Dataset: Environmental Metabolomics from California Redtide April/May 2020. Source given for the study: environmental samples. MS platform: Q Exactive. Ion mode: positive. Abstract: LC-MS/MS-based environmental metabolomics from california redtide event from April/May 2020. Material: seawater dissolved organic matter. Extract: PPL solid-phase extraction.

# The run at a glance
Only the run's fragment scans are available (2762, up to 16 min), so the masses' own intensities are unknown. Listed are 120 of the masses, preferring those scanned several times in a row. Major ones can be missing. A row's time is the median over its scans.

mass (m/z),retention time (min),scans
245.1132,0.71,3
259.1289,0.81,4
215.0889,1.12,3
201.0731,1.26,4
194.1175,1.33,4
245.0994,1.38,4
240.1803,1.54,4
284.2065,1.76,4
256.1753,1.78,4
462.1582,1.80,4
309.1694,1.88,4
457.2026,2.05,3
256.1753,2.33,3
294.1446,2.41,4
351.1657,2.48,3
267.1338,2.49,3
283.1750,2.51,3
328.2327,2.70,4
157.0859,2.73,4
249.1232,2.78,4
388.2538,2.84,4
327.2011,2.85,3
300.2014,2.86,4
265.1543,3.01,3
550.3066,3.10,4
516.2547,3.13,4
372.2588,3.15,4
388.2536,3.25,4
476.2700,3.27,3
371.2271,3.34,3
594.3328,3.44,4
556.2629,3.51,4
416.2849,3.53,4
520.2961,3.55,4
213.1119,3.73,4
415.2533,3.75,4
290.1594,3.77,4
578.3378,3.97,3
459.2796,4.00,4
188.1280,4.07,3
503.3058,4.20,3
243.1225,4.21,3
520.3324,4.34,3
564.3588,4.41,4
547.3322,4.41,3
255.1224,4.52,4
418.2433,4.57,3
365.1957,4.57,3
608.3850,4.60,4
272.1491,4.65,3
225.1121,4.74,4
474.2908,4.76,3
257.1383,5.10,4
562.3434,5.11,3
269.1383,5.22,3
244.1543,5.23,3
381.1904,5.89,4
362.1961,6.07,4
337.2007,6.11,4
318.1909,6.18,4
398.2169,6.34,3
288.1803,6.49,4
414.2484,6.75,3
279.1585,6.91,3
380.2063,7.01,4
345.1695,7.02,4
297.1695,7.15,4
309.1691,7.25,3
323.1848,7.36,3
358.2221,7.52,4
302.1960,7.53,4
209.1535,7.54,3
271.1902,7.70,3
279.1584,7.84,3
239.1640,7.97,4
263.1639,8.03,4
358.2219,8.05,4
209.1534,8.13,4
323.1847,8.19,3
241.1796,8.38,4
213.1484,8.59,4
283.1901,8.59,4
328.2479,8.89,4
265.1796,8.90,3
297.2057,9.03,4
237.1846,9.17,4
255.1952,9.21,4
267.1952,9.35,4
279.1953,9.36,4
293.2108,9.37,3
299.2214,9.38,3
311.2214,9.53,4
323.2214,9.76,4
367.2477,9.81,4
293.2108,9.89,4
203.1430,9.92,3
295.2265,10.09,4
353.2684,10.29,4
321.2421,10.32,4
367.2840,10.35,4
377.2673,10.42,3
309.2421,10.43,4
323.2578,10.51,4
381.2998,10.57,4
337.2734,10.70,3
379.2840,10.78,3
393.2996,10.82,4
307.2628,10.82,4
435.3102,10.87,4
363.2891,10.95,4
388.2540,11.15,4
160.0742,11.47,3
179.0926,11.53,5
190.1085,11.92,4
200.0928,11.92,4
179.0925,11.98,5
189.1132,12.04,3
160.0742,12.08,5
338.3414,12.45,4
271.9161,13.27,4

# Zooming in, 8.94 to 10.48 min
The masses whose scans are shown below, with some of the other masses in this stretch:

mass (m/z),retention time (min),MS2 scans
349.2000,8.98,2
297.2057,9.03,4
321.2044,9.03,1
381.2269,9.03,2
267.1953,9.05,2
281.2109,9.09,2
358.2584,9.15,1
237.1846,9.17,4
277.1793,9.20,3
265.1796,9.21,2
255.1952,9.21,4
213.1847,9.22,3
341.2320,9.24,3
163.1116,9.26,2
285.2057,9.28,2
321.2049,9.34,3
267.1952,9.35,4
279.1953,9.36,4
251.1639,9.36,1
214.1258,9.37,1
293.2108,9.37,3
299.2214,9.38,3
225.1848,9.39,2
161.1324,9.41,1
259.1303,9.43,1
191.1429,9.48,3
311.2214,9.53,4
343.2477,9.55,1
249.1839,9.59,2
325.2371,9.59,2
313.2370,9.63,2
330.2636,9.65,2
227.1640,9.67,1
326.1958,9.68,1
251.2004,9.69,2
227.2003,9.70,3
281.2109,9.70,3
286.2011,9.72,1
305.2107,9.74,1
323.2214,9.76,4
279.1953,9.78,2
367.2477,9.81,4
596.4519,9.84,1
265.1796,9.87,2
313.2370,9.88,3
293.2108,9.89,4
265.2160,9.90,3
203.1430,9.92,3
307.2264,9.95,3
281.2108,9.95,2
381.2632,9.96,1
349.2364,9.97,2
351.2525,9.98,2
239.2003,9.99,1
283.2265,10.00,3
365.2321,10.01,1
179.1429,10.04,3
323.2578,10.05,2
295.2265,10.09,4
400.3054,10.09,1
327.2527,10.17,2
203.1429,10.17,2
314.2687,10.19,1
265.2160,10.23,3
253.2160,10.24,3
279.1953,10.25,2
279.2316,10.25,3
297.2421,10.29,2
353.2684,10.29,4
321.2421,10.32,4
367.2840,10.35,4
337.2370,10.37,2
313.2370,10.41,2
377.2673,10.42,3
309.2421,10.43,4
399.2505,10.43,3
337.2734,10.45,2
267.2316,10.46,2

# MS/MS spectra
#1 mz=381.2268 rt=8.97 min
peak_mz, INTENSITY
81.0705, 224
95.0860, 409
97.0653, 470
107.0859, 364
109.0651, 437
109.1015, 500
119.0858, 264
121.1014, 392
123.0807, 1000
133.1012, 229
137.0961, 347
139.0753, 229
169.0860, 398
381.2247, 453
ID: Composition C21H33O6+; not identified further. Estimated probability 0.99.
Peak formulas, by exact mass: 381.2247 C21H33O6+ (precursor) | 169.0860 C9H13O3+ | 139.0753 C8H11O2+ | 119.0858 C9H11+ | 109.1015 C8H13+ | 109.0651 C7H9O+ | 107.0859 C8H11+ | 97.0653 C6H9O+ | 95.0860 C7H11+ | 81.0705 C6H9+

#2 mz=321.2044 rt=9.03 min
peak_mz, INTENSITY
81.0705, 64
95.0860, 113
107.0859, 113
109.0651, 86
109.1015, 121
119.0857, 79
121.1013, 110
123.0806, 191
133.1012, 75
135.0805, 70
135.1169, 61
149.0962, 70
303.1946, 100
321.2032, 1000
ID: Composition C17H30NaO4+; not identified further. This ion alone may not settle the call. Estimated probability 0.92.
Peak formulas, by exact mass: 321.2032 C17H30NaO4+ (precursor) | 119.0857 C9H11+ | 109.1015 C8H13+ | 109.0651 C7H9O+ | 107.0859 C8H11+ | 95.0860 C7H11+ | 81.0705 C6H9+

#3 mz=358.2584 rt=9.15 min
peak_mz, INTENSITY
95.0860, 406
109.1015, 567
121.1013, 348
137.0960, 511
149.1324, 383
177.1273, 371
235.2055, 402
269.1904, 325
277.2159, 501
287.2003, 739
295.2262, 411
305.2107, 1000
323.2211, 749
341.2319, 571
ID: C19H36NO5+; most likely C19H32O5 as [M+NH4]+. No structure assigned. Estimated probability 0.98.
Peak formulas, by exact mass: 341.2319 C19H33O5+ | 305.2107 C19H29O3+ | 287.2003 C19H27O2+ | 277.2159 C18H29O2+ | 269.1904 C19H25O+ | 235.2055 C16H27O+ | 177.1273 C12H17O+ | 149.1324 C11H17+ | 109.1015 C8H13+ | 95.0860 C7H11+

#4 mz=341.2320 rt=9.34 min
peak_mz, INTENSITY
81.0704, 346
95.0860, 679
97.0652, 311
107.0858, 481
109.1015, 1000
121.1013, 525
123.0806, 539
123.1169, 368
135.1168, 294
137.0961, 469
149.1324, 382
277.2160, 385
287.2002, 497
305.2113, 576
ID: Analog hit: 8-hydroxy-8-(3-octyloxiran-2-yl)octanoic acid | CCCCCCCCC1OC1C(O)CCCCCCC(=O)O | [M+H-H2O]+ | delta +43.9898 | +CO2. That gives C19H33O5+. Treat the relationship as a lead only.
Peak formulas, by exact mass: 305.2113 C19H29O3+ | 287.2002 C19H27O2+ | 277.2160 C18H29O2+ | 149.1324 C11H17+ | 123.1169 C9H15+ | 109.1015 C8H13+ | 107.0858 C8H11+ | 97.0652 C6H9O+ | 95.0860 C7H11+ | 81.0704 C6H9+

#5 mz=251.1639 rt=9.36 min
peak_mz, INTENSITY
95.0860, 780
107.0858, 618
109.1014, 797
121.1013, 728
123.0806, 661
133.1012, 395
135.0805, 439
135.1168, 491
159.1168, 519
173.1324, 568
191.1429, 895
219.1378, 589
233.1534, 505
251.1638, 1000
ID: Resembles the [M+H-H2O]+ spectrum of 5-hydroxyculmorin (CC1(C)C(O)CCC2(C)C3C(O)CC2(C)C(O)C31, m/z 237.1849); the precursor differs by +O -H2. That gives C15H23O3+. Most simply CH2 oxidized to a carbonyl, position undetermined. The link is tentative.
Peak formulas, by exact mass: 251.1638 C15H23O3+ (precursor) | 233.1534 C15H21O2+ | 191.1429 C13H19O+ | 173.1324 C13H17+ | 159.1168 C12H15+ | 109.1014 C8H13+ | 107.0858 C8H11+ | 95.0860 C7H11+

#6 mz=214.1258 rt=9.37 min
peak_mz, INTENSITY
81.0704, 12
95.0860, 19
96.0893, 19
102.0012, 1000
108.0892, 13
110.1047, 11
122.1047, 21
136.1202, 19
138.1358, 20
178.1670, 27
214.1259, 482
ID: Octhilinone, CCCCCCCCn1sccc1=O; C11H19NOS, [M+H]+. No standard was run. Estimated probability 0.94.
Peak formulas, by exact mass: 214.1259 C11H20NOS+ (precursor) | 102.0012 C3H4NOS+
Ranked candidates for C11H19NOS [M+H]+: Octhilinone, CCCCCCCCn1sccc1=O 0.94 | other 0.06

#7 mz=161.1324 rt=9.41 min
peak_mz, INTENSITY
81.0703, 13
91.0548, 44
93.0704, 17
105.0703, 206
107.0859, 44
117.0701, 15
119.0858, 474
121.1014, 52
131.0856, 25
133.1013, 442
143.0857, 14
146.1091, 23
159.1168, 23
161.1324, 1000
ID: Composition C12H17+; not identified further. Estimated probability 1.00.
Peak formulas, by exact mass: 161.1324 C12H17+ (precursor) | 131.0856 C10H11+ | 119.0858 C9H11+ | 107.0859 C8H11+ | 105.0703 C8H9+ | 91.0548 C7H7+

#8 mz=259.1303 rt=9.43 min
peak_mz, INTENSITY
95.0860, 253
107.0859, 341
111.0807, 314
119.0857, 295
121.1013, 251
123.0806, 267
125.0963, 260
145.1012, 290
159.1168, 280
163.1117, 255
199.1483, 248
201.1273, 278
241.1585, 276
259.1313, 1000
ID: Composition C14H20NaO3+; not identified further. This ion alone may not settle the call. Estimated probability 0.93.
Peak formulas, by exact mass: 259.1313 C14H20NaO3+ (precursor) | 201.1273 C14H17O+ | 163.1117 C11H15O+ | 159.1168 C12H15+ | 145.1012 C11H13+ | 125.0963 C8H13O+ | 119.0857 C9H11+ | 111.0807 C7H11O+ | 107.0859 C8H11+ | 95.0860 C7H11+

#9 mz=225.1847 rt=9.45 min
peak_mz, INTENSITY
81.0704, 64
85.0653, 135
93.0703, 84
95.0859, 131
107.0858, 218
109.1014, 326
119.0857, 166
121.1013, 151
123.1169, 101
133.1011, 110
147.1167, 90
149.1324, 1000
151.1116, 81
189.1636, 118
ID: C14H25O2+; most likely C14H24O2 as [M+H]+. No structure assigned. Estimated probability 0.74.
Peak formulas, by exact mass: 189.1636 C14H21+ | 151.1116 C10H15O+ | 149.1324 C11H17+ | 123.1169 C9H15+ | 119.0857 C9H11+ | 109.1014 C8H13+ | 107.0858 C8H11+ | 95.0859 C7H11+ | 93.0703 C7H9+ | 85.0653 C5H9O+ | 81.0704 C6H9+

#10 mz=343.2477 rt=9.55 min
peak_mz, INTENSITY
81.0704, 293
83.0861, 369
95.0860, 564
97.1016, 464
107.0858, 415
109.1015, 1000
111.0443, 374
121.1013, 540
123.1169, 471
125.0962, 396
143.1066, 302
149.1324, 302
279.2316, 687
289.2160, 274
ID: C19H35O5+; most likely C19H34O5 as [M+H]+. No structure assigned. Estimated probability 0.87.
Peak formulas, by exact mass: 289.2160 C19H29O2+ | 279.2316 C18H31O2+ | 149.1324 C11H17+ | 143.1066 C8H15O2+ | 125.0962 C8H13O+ | 123.1169 C9H15+ | 111.0443 C6H7O2+ | 109.1015 C8H13+ | 107.0858 C8H11+ | 97.1016 C7H13+ | 95.0860 C7H11+ | 83.0861 C6H11+ | 81.0704 C6H9+
Ranked candidates for C19H34O5 [M+H]+: 2,2,14,14-tetramethyl-8-oxopentadecanedioic acid, CC(C)(CCCCCC(=O)CCCCCC(C)(C)C(=O)O)C(=O)O 0.14 | other 0.86

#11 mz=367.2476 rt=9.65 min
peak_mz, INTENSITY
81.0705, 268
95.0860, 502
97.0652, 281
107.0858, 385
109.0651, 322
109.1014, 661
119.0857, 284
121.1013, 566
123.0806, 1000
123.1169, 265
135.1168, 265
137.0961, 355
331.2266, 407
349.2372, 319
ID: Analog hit: 6-Oxocativic acid | CC1=CC(=O)C2C(C)(C)CCCC2(C)C1CCC(C)CC(=O)O | [M+H]+ | delta +46.0055 | +CH2O2. That gives C21H34O5 ([M+H]+). The link is tentative.
Peak formulas, by exact mass: 349.2372 C21H33O4+ | 331.2266 C21H31O3+ | 123.1169 C9H15+ | 119.0857 C9H11+ | 109.1014 C8H13+ | 109.0651 C7H9O+ | 107.0858 C8H11+ | 97.0652 C6H9O+ | 95.0860 C7H11+ | 81.0705 C6H9+

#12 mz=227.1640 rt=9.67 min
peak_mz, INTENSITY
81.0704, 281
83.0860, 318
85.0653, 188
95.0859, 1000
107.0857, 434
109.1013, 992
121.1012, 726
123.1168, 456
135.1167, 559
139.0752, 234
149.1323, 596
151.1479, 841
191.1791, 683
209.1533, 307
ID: Composition C13H23O3+; not identified further. Estimated probability 1.00.
Peak formulas, by exact mass: 209.1533 C13H21O2+ | 151.1479 C11H19+ | 149.1323 C11H17+ | 139.0752 C8H11O2+ | 123.1168 C9H15+ | 109.1013 C8H13+ | 107.0857 C8H11+ | 95.0859 C7H11+ | 85.0653 C5H9O+ | 83.0860 C6H11+ | 81.0704 C6H9+

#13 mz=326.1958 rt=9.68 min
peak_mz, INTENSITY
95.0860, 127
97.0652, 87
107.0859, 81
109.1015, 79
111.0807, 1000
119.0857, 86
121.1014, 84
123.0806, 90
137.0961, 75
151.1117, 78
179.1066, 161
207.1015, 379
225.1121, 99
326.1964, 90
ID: Best ion formula, uncertain: C17H28NO5+. Estimated probability 0.88.
Peak formulas, by exact mass: 326.1964 C17H28NO5+ (precursor) | 225.1121 C12H17O4+ | 207.1015 C12H15O3+ | 179.1066 C11H15O2+ | 151.1117 C10H15O+ | 119.0857 C9H11+ | 111.0807 C7H11O+ | 109.1015 C8H13+ | 107.0859 C8H11+ | 97.0652 C6H9O+ | 95.0860 C7H11+

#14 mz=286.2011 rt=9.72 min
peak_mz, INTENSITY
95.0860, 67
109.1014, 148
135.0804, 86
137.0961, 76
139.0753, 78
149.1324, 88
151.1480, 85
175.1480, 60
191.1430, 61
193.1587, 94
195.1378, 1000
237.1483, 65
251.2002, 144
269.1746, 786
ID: Composition C15H28NO4+; not identified further. Estimated probability 1.00.
Peak formulas, by exact mass: 269.1746 C15H25O4+ | 237.1483 C14H21O3+ | 195.1378 C12H19O2+ | 193.1587 C13H21O+ | 191.1430 C13H19O+ | 175.1480 C13H19+ | 151.1480 C11H19+ | 149.1324 C11H17+ | 139.0753 C8H11O2+ | 109.1014 C8H13+ | 95.0860 C7H11+

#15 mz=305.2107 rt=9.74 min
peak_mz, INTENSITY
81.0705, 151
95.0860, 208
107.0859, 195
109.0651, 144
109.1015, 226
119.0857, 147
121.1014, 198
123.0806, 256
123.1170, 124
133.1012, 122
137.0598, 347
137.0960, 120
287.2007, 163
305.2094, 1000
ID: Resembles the [M+H]+ spectrum of 4-Androsten-11beta-ol-3,17-dione (CC12CC(O)C3C(CCC4=CC(=O)CCC43C)C1CCC2=O, m/z 303.1955); the precursor differs by +H2. Ion C19H29O3+, neutral C19H28O3. Treat the relationship as a lead only.
Peak formulas, by exact mass: 305.2094 C19H29O3+ (precursor) | 123.1170 C9H15+ | 119.0857 C9H11+ | 109.1015 C8H13+ | 109.0651 C7H9O+ | 107.0859 C8H11+ | 95.0860 C7H11+ | 81.0705 C6H9+

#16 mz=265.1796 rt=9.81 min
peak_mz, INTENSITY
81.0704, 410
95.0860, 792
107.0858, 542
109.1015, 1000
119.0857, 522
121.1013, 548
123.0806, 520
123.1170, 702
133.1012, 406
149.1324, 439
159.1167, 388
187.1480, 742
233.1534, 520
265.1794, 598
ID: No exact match. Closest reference: Sclareolide, CC1(C)CCCC2(C)C1CCC1(C)OC(=O)CC12 ([M+H-H2O]+ 233.1900), shifted by +31.9898 (+O2). Ion formula C16H25O3+. Treat the relationship as a lead only.
Peak formulas, by exact mass: 265.1794 C16H25O3+ (precursor) | 187.1480 C14H19+ | 159.1167 C12H15+ | 149.1324 C11H17+ | 123.1170 C9H15+ | 119.0857 C9H11+ | 109.1015 C8H13+ | 107.0858 C8H11+ | 95.0860 C7H11+ | 81.0704 C6H9+

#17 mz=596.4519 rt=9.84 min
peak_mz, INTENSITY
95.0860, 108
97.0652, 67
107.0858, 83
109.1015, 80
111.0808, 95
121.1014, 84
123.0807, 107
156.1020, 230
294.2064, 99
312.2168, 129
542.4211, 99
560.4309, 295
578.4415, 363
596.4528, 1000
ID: Composition C34H62NO7+; not identified further. Estimated probability 0.99.
Peak formulas, by exact mass: 596.4528 C34H62NO7+ (precursor) | 578.4415 C34H60NO6+ | 560.4309 C34H58NO5+ | 542.4211 C34H56NO4+ | 312.2168 C17H30NO4+ | 294.2064 C17H28NO3+ | 156.1020 C8H14NO2+ | 111.0808 C7H11O+ | 109.1015 C8H13+ | 107.0858 C8H11+ | 97.0652 C6H9O+ | 95.0860 C7H11+

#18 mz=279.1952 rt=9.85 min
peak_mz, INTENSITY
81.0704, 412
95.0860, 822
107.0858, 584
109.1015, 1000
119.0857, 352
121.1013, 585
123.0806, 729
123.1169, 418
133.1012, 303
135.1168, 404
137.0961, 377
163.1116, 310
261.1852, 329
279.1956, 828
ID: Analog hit: b-Caryophyllene oxide | C=C1CCC2OC2(C)CCC2C1CC2(C)C | [M+H]+ | delta +58.0055 | +C2H2O2. Likely C17H26O3, observed as [M+H]+. Treat the relationship as a lead only.
Peak formulas, by exact mass: 279.1956 C17H27O3+ (precursor) | 261.1852 C17H25O2+ | 123.1169 C9H15+ | 119.0857 C9H11+ | 109.1015 C8H13+ | 107.0858 C8H11+ | 95.0860 C7H11+ | 81.0704 C6H9+

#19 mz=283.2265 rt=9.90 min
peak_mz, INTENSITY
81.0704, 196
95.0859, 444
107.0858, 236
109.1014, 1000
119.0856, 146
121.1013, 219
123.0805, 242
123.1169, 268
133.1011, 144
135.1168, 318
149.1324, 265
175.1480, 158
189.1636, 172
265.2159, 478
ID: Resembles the [M+H]+ spectrum of FA 18:2 (m/z 281.2475); the precursor differs by +O -CH2. That gives C17H30O3 ([M+H]+). Treat the relationship as a lead only.
Peak formulas, by exact mass: 265.2159 C17H29O2+ | 189.1636 C14H21+ | 149.1324 C11H17+ | 123.1169 C9H15+ | 119.0856 C9H11+ | 109.1014 C8H13+ | 107.0858 C8H11+ | 95.0859 C7H11+ | 81.0704 C6H9+

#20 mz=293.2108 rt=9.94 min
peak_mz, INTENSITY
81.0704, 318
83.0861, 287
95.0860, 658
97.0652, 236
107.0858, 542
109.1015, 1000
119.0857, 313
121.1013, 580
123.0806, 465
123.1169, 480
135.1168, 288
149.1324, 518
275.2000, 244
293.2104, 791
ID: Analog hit: 5-hydroxyculmorin | CC1(C)C(O)CCC2(C)C3C(O)CC2(C)C(O)C31 | [M+H-H2O]+ | delta +56.0262 | +C3H4O. That gives C18H29O3+. The scaffold is a hypothesis.
Peak formulas, by exact mass: 293.2104 C18H29O3+ (precursor) | 275.2000 C18H27O2+ | 149.1324 C11H17+ | 123.1169 C9H15+ | 119.0857 C9H11+ | 109.1015 C8H13+ | 107.0858 C8H11+ | 97.0652 C6H9O+ | 95.0860 C7H11+ | 83.0861 C6H11+ | 81.0704 C6H9+

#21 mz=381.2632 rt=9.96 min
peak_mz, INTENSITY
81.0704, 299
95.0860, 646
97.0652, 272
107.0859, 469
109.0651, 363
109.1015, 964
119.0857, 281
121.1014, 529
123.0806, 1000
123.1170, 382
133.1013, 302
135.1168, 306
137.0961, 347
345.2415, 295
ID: Level 3: related to the [M+H]+ ion of Muronic acid, C=C1C(=O)OC(CCCCCCCCCCCCCC(C)=O)C1C(=O)O, with +CH2 (+14.0157 Da). Formula C22H36O5, [M+H]+. Treat the relationship as a lead only.
Peak formulas, by exact mass: 123.1170 C9H15+ | 119.0857 C9H11+ | 109.1015 C8H13+ | 109.0651 C7H9O+ | 107.0859 C8H11+ | 97.0652 C6H9O+ | 95.0860 C7H11+ | 81.0704 C6H9+

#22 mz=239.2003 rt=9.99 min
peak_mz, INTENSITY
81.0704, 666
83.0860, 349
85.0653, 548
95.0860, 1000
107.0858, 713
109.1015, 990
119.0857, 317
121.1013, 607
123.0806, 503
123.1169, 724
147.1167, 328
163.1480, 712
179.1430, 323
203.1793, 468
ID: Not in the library, but it fragments like b-Caryophyllene oxide (C=C1CCC2OC2(C)CCC2C1CC2(C)C) offset by +18.0106 = +H2O. That gives C15H27O2+. Most simply water added: a hydrated form, or a less dehydrated ion of the same compound, position undetermined. Treat the relationship as a lead only.
Peak formulas, by exact mass: 203.1793 C15H23+ | 179.1430 C12H19O+ | 163.1480 C12H19+ | 123.1169 C9H15+ | 119.0857 C9H11+ | 109.1015 C8H13+ | 107.0858 C8H11+ | 95.0860 C7H11+ | 85.0653 C5H9O+ | 83.0860 C6H11+ | 81.0704 C6H9+

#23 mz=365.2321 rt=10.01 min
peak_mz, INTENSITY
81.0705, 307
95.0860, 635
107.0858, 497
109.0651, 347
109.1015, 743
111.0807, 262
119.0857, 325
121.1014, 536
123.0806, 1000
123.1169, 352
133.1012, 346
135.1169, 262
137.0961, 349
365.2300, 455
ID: Composition C21H33O5+; not identified further. This ion alone may not settle the call. Estimated probability 0.98.
Peak formulas, by exact mass: 365.2300 C21H33O5+ (precursor) | 123.1169 C9H15+ | 119.0857 C9H11+ | 111.0807 C7H11O+ | 109.1015 C8H13+ | 109.0651 C7H9O+ | 107.0858 C8H11+ | 95.0860 C7H11+ | 81.0705 C6H9+

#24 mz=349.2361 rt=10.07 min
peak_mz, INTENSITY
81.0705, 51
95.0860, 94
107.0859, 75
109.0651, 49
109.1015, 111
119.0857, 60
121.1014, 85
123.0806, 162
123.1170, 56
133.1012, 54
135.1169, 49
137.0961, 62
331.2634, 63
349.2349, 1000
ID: Level 3: related to the [M+H]+ ion of a known compound, CC1=C(CCC(C)CC(=O)O)C2(C)CCCC(C)(C)C2C(=O)C1, with +CO (+27.9949 Da). Ion C21H33O4+, neutral C21H32O4. Treat the relationship as a lead only.
Peak formulas, by exact mass: 349.2349 C21H33O4+ (precursor) | 123.1170 C9H15+ | 119.0857 C9H11+ | 109.1015 C8H13+ | 109.0651 C7H9O+ | 107.0859 C8H11+ | 95.0860 C7H11+ | 81.0705 C6H9+

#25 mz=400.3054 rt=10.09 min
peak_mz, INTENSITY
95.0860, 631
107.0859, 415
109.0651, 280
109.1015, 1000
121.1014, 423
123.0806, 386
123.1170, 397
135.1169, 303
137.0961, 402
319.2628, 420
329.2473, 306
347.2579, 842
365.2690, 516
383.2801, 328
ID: Composition C22H42NO5+; not identified further. Estimated probability 1.00.
Peak formulas, by exact mass: 383.2801 C22H39O5+ | 365.2690 C22H37O4+ | 347.2579 C22H35O3+ | 329.2473 C22H33O2+ | 319.2628 C21H35O2+ | 123.1170 C9H15+ | 109.1015 C8H13+ | 109.0651 C7H9O+ | 107.0859 C8H11+ | 95.0860 C7H11+

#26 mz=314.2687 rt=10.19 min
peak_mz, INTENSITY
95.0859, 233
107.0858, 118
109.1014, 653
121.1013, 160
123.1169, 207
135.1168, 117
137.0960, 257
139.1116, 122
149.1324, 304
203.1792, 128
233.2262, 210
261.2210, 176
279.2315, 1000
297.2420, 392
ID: C18H36NO3+; most likely C18H32O3 as [M+NH4]+. No structure assigned. Estimated probability 0.99.
Peak formulas, by exact mass: 297.2420 C18H33O3+ | 279.2315 C18H31O2+ | 261.2210 C18H29O+ | 233.2262 C17H29+ | 203.1792 C15H23+ | 149.1324 C11H17+ | 139.1116 C9H15O+ | 123.1169 C9H15+ | 109.1014 C8H13+ | 107.0858 C8H11+ | 95.0859 C7H11+

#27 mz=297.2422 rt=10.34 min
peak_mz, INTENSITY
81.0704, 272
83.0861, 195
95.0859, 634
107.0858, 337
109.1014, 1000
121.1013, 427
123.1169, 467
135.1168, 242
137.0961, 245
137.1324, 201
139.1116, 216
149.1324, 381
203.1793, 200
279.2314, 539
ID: Composition C18H33O3+; not identified further. Estimated probability 1.00.
Peak formulas, by exact mass: 279.2314 C18H31O2+ | 203.1793 C15H23+ | 149.1324 C11H17+ | 139.1116 C9H15O+ | 137.1324 C10H17+ | 123.1169 C9H15+ | 109.1014 C8H13+ | 107.0858 C8H11+ | 95.0859 C7H11+ | 83.0861 C6H11+ | 81.0704 C6H9+

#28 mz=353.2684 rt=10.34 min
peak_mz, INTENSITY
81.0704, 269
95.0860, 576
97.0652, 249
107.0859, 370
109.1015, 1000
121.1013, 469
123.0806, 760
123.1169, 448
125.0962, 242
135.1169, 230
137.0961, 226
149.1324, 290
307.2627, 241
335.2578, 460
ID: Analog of FA 18:2;O; mass difference +56.0262, +C3H4O. Formula C21H36O4, [M+H]+. The link is tentative.
Peak formulas, by exact mass: 335.2578 C21H35O3+ | 149.1324 C11H17+ | 125.0962 C8H13O+ | 123.1169 C9H15+ | 109.1015 C8H13+ | 107.0859 C8H11+ | 97.0652 C6H9O+ | 95.0860 C7H11+ | 81.0704 C6H9+

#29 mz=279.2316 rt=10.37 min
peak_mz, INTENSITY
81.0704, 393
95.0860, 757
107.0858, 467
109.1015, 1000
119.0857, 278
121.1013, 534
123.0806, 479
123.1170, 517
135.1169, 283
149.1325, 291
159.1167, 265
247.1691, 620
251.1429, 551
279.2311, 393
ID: Comes out with scan 26, and together they fit one molecule, C18H32O3, as [M+NH4]+ there and [M+H-H2O]+ here. The ion is then C18H31O2+.
Peak formulas, by exact mass: 279.2311 C18H31O2+ (precursor) | 149.1325 C11H17+ | 123.1170 C9H15+ | 119.0857 C9H11+ | 109.1015 C8H13+ | 107.0858 C8H11+ | 95.0860 C7H11+ | 81.0704 C6H9+

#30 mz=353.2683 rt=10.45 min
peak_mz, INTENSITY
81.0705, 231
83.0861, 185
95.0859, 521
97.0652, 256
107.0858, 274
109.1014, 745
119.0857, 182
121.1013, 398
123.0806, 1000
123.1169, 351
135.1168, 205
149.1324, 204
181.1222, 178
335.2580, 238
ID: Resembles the [M+H]+ spectrum of FA 18:2;O (m/z 297.2424); the precursor differs by +C3H4O. Likely C21H36O4, observed as [M+H]+. The formula is firmer than the structure.
Peak formulas, by exact mass: 335.2580 C21H35O3+ | 181.1222 C11H17O2+ | 149.1324 C11H17+ | 123.1169 C9H15+ | 119.0857 C9H11+ | 109.1014 C8H13+ | 107.0858 C8H11+ | 97.0652 C6H9O+ | 95.0859 C7H11+ | 83.0861 C6H11+ | 81.0705 C6H9+

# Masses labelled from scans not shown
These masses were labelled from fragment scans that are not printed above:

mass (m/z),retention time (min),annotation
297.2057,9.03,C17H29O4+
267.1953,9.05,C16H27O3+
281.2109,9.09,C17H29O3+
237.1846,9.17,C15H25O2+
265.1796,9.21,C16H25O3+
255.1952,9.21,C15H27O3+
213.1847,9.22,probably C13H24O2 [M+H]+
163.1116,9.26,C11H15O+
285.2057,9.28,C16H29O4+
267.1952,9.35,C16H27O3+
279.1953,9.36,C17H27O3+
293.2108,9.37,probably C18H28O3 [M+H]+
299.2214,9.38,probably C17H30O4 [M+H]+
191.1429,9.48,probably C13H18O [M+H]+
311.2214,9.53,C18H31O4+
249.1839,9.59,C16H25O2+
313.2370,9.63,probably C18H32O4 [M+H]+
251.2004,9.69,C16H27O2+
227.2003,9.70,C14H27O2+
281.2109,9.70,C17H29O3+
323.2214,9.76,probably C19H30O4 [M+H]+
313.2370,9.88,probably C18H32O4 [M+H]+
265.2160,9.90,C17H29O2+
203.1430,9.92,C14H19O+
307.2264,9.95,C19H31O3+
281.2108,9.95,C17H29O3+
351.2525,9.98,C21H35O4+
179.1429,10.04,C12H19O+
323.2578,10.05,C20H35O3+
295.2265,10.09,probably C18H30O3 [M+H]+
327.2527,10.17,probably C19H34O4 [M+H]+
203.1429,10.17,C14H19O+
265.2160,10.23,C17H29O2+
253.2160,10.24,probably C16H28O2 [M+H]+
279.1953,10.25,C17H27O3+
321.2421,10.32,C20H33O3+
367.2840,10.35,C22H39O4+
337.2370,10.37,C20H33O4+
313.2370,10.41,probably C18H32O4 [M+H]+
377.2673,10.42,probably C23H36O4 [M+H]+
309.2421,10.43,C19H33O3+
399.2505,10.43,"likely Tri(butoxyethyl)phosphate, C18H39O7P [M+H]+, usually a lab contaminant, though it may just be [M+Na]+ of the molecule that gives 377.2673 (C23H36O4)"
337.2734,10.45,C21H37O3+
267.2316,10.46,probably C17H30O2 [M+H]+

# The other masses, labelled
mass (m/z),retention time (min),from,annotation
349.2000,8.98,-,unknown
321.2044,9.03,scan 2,probably C17H30NaO4+
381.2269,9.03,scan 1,C21H33O6+
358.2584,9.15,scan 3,probably C19H32O5 [M+NH4]+
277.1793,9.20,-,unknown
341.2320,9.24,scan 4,C19H33O5+
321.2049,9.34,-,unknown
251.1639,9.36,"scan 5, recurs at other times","C15H23O3+ (perhaps background, or a peak's tail)"
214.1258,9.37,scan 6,"Octhilinone, C11H19NOS [M+H]+, usually a lab contaminant"
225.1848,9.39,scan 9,probably C14H24O2 [M+H]+
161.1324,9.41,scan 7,C12H17+
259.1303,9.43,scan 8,probably C14H20NaO3+
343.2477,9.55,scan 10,probably C19H34O5 [M+H]+
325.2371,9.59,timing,probably [M+H-H2O]+ of the molecule that gives 343.2477 (C19H34O5)
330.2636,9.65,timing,probably [M+NH4]+ of the molecule that gives 313.2370 (C18H32O4)
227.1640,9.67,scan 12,C13H23O3+
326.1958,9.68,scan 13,tentatively C17H28NO5+
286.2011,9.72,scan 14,C15H28NO4+
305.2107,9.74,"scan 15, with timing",probably [M+H-H2O]+ of the molecule that gives 323.2214 (C19H30O4)
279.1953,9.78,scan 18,probably C17H26O3 [M+H]+
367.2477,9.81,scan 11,probably C21H34O5 [M+H]+
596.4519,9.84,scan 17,C34H62NO7+
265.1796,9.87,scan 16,C16H25O3+
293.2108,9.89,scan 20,C18H29O3+
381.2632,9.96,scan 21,probably C22H36O5 [M+H]+
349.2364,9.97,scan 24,probably C21H32O4 [M+H]+
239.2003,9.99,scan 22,C15H27O2+
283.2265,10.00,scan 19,probably C17H30O3 [M+H]+
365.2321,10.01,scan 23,probably C21H33O5+
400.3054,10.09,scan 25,C22H42NO5+
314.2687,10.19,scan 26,probably C18H32O3 [M+NH4]+
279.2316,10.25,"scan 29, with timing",probably [M+H-H2O]+ of the molecule that gives 314.2687 (C18H32O3)
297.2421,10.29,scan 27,C18H33O3+
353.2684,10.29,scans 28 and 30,probably C21H36O4 [M+H]+

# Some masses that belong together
- At 9.55 min, 2 masses probably come from one molecule, C19H34O5: 343.2477 [M+H]+ and 325.2371 [M+H-H2O]+.
- At 9.63 min, 2 masses probably come from one molecule, C18H32O4: 313.2370 [M+H]+ and 330.2636 [M+NH4]+.
- At 9.76 min, 2 masses probably come from one molecule, C19H30O4: 323.2214 [M+H]+ and 305.2107 [M+H-H2O]+.
- At 10.19 min, 2 masses probably come from one molecule, C18H32O3: 314.2687 [M+NH4]+ and 279.2316 [M+H-H2O]+.